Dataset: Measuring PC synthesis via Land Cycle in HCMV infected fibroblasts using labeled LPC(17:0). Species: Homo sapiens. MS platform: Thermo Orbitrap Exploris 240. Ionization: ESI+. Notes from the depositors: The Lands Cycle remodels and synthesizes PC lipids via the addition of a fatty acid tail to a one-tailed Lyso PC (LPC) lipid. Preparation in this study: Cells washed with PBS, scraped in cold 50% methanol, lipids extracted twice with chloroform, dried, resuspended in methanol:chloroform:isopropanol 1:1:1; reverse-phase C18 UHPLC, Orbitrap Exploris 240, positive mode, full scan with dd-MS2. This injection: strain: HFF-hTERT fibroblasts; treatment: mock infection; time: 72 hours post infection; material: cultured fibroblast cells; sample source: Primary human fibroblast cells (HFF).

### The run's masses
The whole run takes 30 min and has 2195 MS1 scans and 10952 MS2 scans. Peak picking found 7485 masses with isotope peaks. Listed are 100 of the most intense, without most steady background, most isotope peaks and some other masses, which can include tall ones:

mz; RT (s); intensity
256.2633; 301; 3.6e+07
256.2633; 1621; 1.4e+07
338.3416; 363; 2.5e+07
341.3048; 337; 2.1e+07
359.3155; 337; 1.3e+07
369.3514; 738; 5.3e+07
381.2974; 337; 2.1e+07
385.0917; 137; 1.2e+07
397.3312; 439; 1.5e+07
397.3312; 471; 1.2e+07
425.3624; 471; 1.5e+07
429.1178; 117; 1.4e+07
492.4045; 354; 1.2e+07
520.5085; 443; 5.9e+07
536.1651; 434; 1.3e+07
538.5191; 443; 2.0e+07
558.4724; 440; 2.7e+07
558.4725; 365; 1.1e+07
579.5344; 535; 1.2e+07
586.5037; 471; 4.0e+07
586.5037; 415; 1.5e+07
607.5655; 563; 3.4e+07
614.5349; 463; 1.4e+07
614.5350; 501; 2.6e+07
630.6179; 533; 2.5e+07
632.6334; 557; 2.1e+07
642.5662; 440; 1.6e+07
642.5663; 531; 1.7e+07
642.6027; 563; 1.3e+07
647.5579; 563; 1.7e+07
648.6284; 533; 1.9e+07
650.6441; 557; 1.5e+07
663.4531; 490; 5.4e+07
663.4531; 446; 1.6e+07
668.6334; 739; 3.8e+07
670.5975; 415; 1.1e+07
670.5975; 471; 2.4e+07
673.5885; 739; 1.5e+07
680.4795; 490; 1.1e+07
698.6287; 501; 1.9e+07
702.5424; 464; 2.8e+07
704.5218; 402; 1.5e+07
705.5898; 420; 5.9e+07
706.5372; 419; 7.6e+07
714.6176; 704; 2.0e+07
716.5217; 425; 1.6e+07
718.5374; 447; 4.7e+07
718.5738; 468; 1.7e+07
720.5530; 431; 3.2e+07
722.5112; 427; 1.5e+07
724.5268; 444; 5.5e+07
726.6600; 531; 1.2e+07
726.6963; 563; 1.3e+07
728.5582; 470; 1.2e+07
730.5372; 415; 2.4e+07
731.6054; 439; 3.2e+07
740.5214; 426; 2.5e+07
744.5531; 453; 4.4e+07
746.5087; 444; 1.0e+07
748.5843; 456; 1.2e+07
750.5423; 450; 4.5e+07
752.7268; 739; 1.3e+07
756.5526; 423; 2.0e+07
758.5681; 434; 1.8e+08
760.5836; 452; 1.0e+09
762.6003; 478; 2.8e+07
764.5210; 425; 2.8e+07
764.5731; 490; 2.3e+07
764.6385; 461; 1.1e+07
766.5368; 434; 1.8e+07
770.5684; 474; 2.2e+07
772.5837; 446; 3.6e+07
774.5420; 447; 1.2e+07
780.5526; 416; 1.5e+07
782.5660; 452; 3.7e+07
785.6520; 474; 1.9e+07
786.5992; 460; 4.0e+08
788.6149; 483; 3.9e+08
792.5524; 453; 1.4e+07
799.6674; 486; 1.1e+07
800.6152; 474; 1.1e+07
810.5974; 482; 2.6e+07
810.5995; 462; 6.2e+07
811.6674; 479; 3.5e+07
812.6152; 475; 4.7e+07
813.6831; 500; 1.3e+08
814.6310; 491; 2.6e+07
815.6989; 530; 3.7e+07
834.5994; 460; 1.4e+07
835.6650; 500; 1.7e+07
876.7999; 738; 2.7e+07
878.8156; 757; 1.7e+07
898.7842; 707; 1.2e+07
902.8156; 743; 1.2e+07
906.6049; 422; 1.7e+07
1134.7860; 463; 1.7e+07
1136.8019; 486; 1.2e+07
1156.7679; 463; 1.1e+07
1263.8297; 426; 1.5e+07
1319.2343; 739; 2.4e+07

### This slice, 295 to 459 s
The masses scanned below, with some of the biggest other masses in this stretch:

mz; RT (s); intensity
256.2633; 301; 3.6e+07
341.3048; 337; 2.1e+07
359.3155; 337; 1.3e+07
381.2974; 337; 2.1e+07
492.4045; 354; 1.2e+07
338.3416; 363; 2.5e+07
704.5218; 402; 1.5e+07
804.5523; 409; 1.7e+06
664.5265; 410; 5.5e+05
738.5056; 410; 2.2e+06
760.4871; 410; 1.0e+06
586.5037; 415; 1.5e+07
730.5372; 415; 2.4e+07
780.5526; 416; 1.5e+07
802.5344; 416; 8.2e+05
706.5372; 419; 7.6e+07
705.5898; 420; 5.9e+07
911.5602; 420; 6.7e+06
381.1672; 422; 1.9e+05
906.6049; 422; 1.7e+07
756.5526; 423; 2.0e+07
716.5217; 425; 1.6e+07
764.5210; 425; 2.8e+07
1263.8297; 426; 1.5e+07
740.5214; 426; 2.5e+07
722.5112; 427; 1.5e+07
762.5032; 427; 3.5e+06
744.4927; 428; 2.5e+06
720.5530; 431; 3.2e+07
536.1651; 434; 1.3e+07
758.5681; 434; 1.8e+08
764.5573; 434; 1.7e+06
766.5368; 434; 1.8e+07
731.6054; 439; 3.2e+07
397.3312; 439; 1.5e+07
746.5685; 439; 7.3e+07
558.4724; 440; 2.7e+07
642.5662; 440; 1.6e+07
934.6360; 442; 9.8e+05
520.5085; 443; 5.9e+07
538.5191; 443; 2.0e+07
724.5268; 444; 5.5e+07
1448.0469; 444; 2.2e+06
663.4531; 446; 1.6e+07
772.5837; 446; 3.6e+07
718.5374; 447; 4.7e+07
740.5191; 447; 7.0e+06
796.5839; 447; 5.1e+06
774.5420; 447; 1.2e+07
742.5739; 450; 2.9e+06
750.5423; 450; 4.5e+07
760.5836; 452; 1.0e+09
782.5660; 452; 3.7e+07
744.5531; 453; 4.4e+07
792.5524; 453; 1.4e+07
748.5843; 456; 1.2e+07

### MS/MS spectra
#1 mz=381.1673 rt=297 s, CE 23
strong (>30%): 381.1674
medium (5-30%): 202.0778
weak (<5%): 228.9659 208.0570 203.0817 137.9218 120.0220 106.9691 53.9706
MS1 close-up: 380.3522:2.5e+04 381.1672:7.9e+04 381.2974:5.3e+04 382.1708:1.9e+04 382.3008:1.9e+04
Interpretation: Tentative composition C21H26NaO5+. Another ion of the same compound would help confirm this.

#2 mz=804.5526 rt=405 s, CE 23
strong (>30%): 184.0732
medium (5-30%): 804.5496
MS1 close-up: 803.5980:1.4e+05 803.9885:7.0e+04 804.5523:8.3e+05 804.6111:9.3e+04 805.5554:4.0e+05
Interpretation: Ion C46H79NO8P+, likely [M+H]+ of C46H78NO8P; structure open. Estimated probability 0.90. Likely class: Glycerophospholipids.
Assigned peaks: 184.0732: C5H15NO4P+; 804.5496: C46H79NO8P+ (precursor)

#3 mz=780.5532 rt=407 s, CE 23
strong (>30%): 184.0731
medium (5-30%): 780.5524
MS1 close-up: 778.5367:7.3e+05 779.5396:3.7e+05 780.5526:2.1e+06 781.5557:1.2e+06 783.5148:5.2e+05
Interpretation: Ion C44H79NO8P+, likely [M+H]+ of C44H78NO8P; structure open. Estimated probability 0.96.
Assigned peaks: 184.0731: C5H15NO4P+; 780.5524: C44H79NO8P+ (precursor)

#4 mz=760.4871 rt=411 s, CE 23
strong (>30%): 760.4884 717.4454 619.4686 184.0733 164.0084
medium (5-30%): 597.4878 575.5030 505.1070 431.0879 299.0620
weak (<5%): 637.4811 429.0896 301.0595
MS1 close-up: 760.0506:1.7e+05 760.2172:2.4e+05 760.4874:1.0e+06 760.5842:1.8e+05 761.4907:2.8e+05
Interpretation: The ion is C41H72NNaO8P+. Estimated probability 0.99.
Assigned peaks: 164.0084: C2H8NNaO4P+; 575.5030: C37H67O4+ (loss of C4H5NNaO4P); 597.4878: C39H65O4+ (loss of C2H7NNaO4P); 619.4686: C39H64NaO4+ (loss of C2H8NO4P); 717.4454: C39H67NaO8P+ (loss of C2H5N); 760.4884: C41H72NNaO8P+ (precursor)

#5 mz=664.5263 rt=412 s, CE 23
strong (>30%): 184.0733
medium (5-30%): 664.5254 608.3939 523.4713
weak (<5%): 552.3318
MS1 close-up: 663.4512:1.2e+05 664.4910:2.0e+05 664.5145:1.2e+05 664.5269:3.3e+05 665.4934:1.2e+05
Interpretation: Level 3: PC O-28:0 | C36H74NO7P | [M+H]+.
Assigned peaks: 184.0733: C5H15NO4P+; 523.4713: C33H63O4+; 664.5254: C36H75NO7P+ (precursor)

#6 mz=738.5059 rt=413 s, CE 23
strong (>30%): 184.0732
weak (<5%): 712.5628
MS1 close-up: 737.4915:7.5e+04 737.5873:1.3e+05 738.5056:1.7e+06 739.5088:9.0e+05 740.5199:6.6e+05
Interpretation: Tentative composition C41H73NO8P+.
Assigned peaks: 184.0732: C5H15NO4P+

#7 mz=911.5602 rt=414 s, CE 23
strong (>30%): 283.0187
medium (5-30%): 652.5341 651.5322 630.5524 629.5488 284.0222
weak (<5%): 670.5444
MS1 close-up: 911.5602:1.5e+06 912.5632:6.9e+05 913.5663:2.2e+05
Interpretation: Ion C47H85NaO13P+, likely [M+Na]+ of C47H85O13P; structure open. Estimated probability 0.96.
Assigned peaks: 283.0187: C6H13NaO9P+

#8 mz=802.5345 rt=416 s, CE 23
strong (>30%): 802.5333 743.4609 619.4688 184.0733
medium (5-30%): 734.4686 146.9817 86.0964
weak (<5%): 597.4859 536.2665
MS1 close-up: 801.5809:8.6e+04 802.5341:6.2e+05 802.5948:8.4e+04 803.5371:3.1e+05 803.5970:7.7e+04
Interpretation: Comes out with scan 3, and together they fit one molecule, C44H78NO8P, as [M+H]+ there and [M+Na]+ here. Likely the lipid PC 36:5 (C44H78NO8P, [M+Na]+). Estimated probability 0.84.
Assigned peaks: 86.0964: C5H12N+; 146.9817: C2H5NaO4P+; 743.4609: C41H69NaO8P+ (loss of C3H9N); 802.5333: C44H78NNaO8P+ (precursor)

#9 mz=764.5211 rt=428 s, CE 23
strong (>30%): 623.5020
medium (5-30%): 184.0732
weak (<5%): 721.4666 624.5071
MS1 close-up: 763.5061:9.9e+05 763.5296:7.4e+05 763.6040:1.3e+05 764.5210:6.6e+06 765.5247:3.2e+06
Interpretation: The ion is C43H75NO8P+. Estimated probability 0.98. Likely class: Glycerophospholipids.
Assigned peaks: 184.0732: C5H15NO4P+; 623.5020: C41H67O4+ (loss of C2H8NO4P)

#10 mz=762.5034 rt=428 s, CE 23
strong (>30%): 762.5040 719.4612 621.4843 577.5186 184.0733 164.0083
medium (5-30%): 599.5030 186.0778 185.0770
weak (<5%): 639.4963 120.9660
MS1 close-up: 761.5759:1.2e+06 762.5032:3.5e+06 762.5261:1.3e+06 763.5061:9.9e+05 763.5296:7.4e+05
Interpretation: The ion is C41H74NNaO8P+. Estimated probability 0.97. Likely class: Glycerophospholipids. Another ion of the same compound would help confirm this.
Assigned peaks: 164.0083: C2H8NNaO4P+; 577.5186: C37H69O4+ (loss of C4H5NNaO4P); 599.5030: C39H67O4+ (loss of C2H7NNaO4P); 621.4843: C39H66NaO4+ (loss of C2H8NO4P); 719.4612: C39H69NaO8P+ (loss of C2H5N); 762.5040: C41H74NNaO8P+ (precursor)

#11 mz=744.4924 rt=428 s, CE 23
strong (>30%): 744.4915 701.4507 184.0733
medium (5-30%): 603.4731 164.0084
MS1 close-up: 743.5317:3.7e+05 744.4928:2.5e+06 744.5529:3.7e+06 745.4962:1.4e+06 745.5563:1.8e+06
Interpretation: The ion is C41H72NNaO7P+. Estimated probability 0.96.
Assigned peaks: 164.0084: C2H8NNaO4P+; 701.4507: C39H67NaO7P+ (loss of C2H5N); 744.4915: C41H72NNaO7P+ (precursor)

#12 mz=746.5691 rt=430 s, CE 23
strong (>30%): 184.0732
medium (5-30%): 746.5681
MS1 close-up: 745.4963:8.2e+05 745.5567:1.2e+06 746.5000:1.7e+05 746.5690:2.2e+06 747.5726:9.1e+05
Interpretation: Ion C41H81NO8P+, likely [M+H]+ of C41H80NO8P; structure open. Estimated probability 0.97.
Assigned peaks: 184.0732: C5H15NO4P+; 746.5681: C41H81NO8P+ (precursor)

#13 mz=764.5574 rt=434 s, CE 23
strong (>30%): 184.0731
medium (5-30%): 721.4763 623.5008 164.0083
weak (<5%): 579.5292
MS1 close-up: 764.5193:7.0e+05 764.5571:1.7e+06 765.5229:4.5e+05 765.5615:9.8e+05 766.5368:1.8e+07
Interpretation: [M+H]+ of PC O-36:6, C44H78NO7P (rule-based lipid annotation).
Assigned peaks: 184.0731: C5H15NO4P+; 623.5008: C34H72O7P+ (loss of C10H7N)

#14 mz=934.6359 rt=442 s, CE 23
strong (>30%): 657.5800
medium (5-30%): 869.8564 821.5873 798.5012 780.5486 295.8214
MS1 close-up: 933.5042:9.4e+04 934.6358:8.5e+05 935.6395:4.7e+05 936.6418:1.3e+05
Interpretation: Precursor ion composition C49H93NO13P+; no structure assigned.
Assigned peaks: 657.5800: C43H77O4+

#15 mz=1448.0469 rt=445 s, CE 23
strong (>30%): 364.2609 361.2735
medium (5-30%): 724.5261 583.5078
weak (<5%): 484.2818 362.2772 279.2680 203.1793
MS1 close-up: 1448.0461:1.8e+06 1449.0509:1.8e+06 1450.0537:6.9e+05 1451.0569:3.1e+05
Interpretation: Lipid PE O-36:5 (C41H74NO7P, [2M+H]+); chains and positions are not fixed. Another ion of the same compound would help confirm this. Estimated probability 0.90.
Assigned peaks: 279.2680: C19H35O+; 361.2735: C23H37O3+; 364.2609: C18H39NO4P+; 484.2818: C25H43NO6P+

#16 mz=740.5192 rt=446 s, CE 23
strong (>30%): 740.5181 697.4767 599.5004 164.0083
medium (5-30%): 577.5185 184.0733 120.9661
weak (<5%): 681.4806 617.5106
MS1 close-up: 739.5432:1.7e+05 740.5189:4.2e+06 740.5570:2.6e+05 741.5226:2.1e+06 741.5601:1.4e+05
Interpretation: The ion is C39H76NNaO8P+. Estimated probability 0.98. Likely class: Glycerophospholipids. Another ion of the same compound would help confirm this.
Assigned peaks: 164.0083: C2H8NNaO4P+; 577.5185: C37H69O4+ (loss of C2H7NNaO4P); 599.5004: C37H68NaO4+ (loss of C2H8NO4P); 617.5106: C37H70NaO5+ (loss of C2H6NO3P); 681.4806: C37H71NaO7P+ (loss of C2H5NO); 697.4767: C37H71NaO8P+ (loss of C2H5N); 740.5181: C39H76NNaO8P+ (precursor)

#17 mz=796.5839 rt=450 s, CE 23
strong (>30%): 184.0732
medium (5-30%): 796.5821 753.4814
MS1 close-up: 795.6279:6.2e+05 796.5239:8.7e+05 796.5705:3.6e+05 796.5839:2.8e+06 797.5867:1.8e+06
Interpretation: The ion is C45H83NO8P+. Estimated probability 0.95. Likely class: Glycerophospholipids.
Assigned peaks: 184.0732: C5H15NO4P+; 796.5821: C45H83NO8P+ (precursor)

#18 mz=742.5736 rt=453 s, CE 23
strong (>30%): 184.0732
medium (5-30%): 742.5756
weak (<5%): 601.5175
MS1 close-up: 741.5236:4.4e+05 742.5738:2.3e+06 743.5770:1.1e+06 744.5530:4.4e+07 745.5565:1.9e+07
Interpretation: Ion C42H81NO7P+, likely [M+H]+ of C42H80NO7P; structure open. Estimated probability 0.96.
Assigned peaks: 184.0732: C5H15NO4P+; 601.5175: C39H69O4+; 742.5756: C42H81NO7P+ (precursor)

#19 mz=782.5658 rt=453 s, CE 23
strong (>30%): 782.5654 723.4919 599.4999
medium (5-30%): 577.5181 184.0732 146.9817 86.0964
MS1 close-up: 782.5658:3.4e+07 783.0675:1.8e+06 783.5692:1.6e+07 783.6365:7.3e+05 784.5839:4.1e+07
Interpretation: The ion is C42H82NNaO8P+. Estimated probability 0.97. Likely class: Glycerophospholipids.
Assigned peaks: 86.0964: C5H12N+; 146.9817: C2H5NaO4P+; 599.4999: C37H68NaO4+ (loss of C5H14NO4P); 723.4919: C39H73NaO8P+ (loss of C3H9N); 782.5654: C42H82NNaO8P+ (precursor)

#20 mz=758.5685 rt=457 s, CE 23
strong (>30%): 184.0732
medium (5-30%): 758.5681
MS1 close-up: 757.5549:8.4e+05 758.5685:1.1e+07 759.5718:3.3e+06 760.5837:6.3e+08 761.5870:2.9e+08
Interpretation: The ion is C42H81NO8P+. Estimated probability 0.97. Likely class: Glycerophospholipids. A better scan would help confirm this.
Assigned peaks: 184.0732: C5H15NO4P+; 758.5681: C42H81NO8P+ (precursor)

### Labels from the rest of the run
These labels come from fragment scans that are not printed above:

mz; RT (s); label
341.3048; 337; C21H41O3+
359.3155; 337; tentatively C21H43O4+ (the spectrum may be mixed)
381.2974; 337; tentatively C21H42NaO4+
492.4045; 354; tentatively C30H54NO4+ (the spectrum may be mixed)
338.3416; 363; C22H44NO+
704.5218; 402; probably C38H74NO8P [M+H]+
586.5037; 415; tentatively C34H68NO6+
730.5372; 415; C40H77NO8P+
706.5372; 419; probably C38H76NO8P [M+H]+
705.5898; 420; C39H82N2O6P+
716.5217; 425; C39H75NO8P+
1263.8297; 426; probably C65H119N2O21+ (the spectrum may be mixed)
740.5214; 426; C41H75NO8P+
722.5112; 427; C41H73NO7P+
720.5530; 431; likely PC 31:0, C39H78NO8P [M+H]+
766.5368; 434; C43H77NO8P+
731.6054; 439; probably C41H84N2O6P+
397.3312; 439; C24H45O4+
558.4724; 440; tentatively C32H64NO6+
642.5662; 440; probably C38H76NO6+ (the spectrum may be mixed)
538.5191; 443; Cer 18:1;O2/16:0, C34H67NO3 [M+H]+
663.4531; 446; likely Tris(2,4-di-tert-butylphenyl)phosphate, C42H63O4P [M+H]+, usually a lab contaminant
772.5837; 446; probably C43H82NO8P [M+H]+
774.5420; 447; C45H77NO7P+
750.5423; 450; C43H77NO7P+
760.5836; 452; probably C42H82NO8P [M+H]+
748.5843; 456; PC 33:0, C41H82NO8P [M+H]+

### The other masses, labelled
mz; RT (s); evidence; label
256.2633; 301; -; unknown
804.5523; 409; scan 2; probably C46H78NO8P [M+H]+
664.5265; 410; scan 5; PC O-28:0, C36H74NO7P [M+H]+
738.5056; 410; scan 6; tentatively C41H73NO8P+
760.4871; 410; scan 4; C41H72NNaO8P+
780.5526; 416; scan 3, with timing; probably [M+H]+ of the molecule that gives 802.5344 (likely PC 36:5)
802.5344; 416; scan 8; likely PC 36:5, C44H78NO8P [M+Na]+
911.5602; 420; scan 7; probably C47H85O13P [M+Na]+
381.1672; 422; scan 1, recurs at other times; tentatively C21H26NaO5+ (perhaps background, or a peak's tail)
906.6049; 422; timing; probably [M+NH4]+ of the molecule that gives 911.5602 (C47H85O13P)
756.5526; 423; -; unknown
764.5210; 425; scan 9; C43H75NO8P+
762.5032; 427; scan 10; probably C41H74NNaO8P+
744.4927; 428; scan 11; C41H72NNaO7P+
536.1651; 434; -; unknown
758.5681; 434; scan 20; probably C42H81NO8P+
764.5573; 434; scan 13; PC O-36:6, C44H78NO7P [M+H]+
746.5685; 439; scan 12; probably C41H80NO8P [M+H]+
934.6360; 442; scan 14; C49H93NO13P+
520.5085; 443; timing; probably [M+H-H2O]+ of the molecule that gives 538.5191 (Cer 18:1;O2/16:0)
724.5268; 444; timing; probably [M+H]+ of the molecule that gives 1448.0469 (likely PE O-36:5)
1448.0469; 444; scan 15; likely PE O-36:5, C41H74NO7P [2M+H]+
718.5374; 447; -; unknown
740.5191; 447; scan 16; probably C39H76NNaO8P+
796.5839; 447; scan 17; C45H83NO8P+
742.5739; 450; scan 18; probably C42H80NO7P [M+H]+
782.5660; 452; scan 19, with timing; probably [M+Na]+ of the molecule that gives 760.5836 (C42H82NO8P)
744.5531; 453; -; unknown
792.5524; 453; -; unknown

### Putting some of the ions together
- At 416 s, 2 masses probably come from one molecule, likely PC 36:5 (C44H78NO8P): 802.5344 [M+Na]+ and 780.5526 [M+H]+.
- At 420 s, 2 masses probably come from one molecule, C47H85O13P: 911.5602 [M+Na]+ and 906.6049 [M+NH4]+.
- At 443 s, 2 masses probably come from one molecule, Cer 18:1;O2/16:0 (C34H67NO3): 538.5191 [M+H]+ and 520.5085 [M+H-H2O]+.
- At 444 s, 2 masses probably come from one molecule, likely PE O-36:5 (C41H74NO7P): 1448.0469 [2M+H]+ and 724.5268 [M+H]+.
- At 452 s, 2 masses probably come from one molecule, C42H82NO8P: 760.5836 [M+H]+ and 782.5660 [M+Na]+.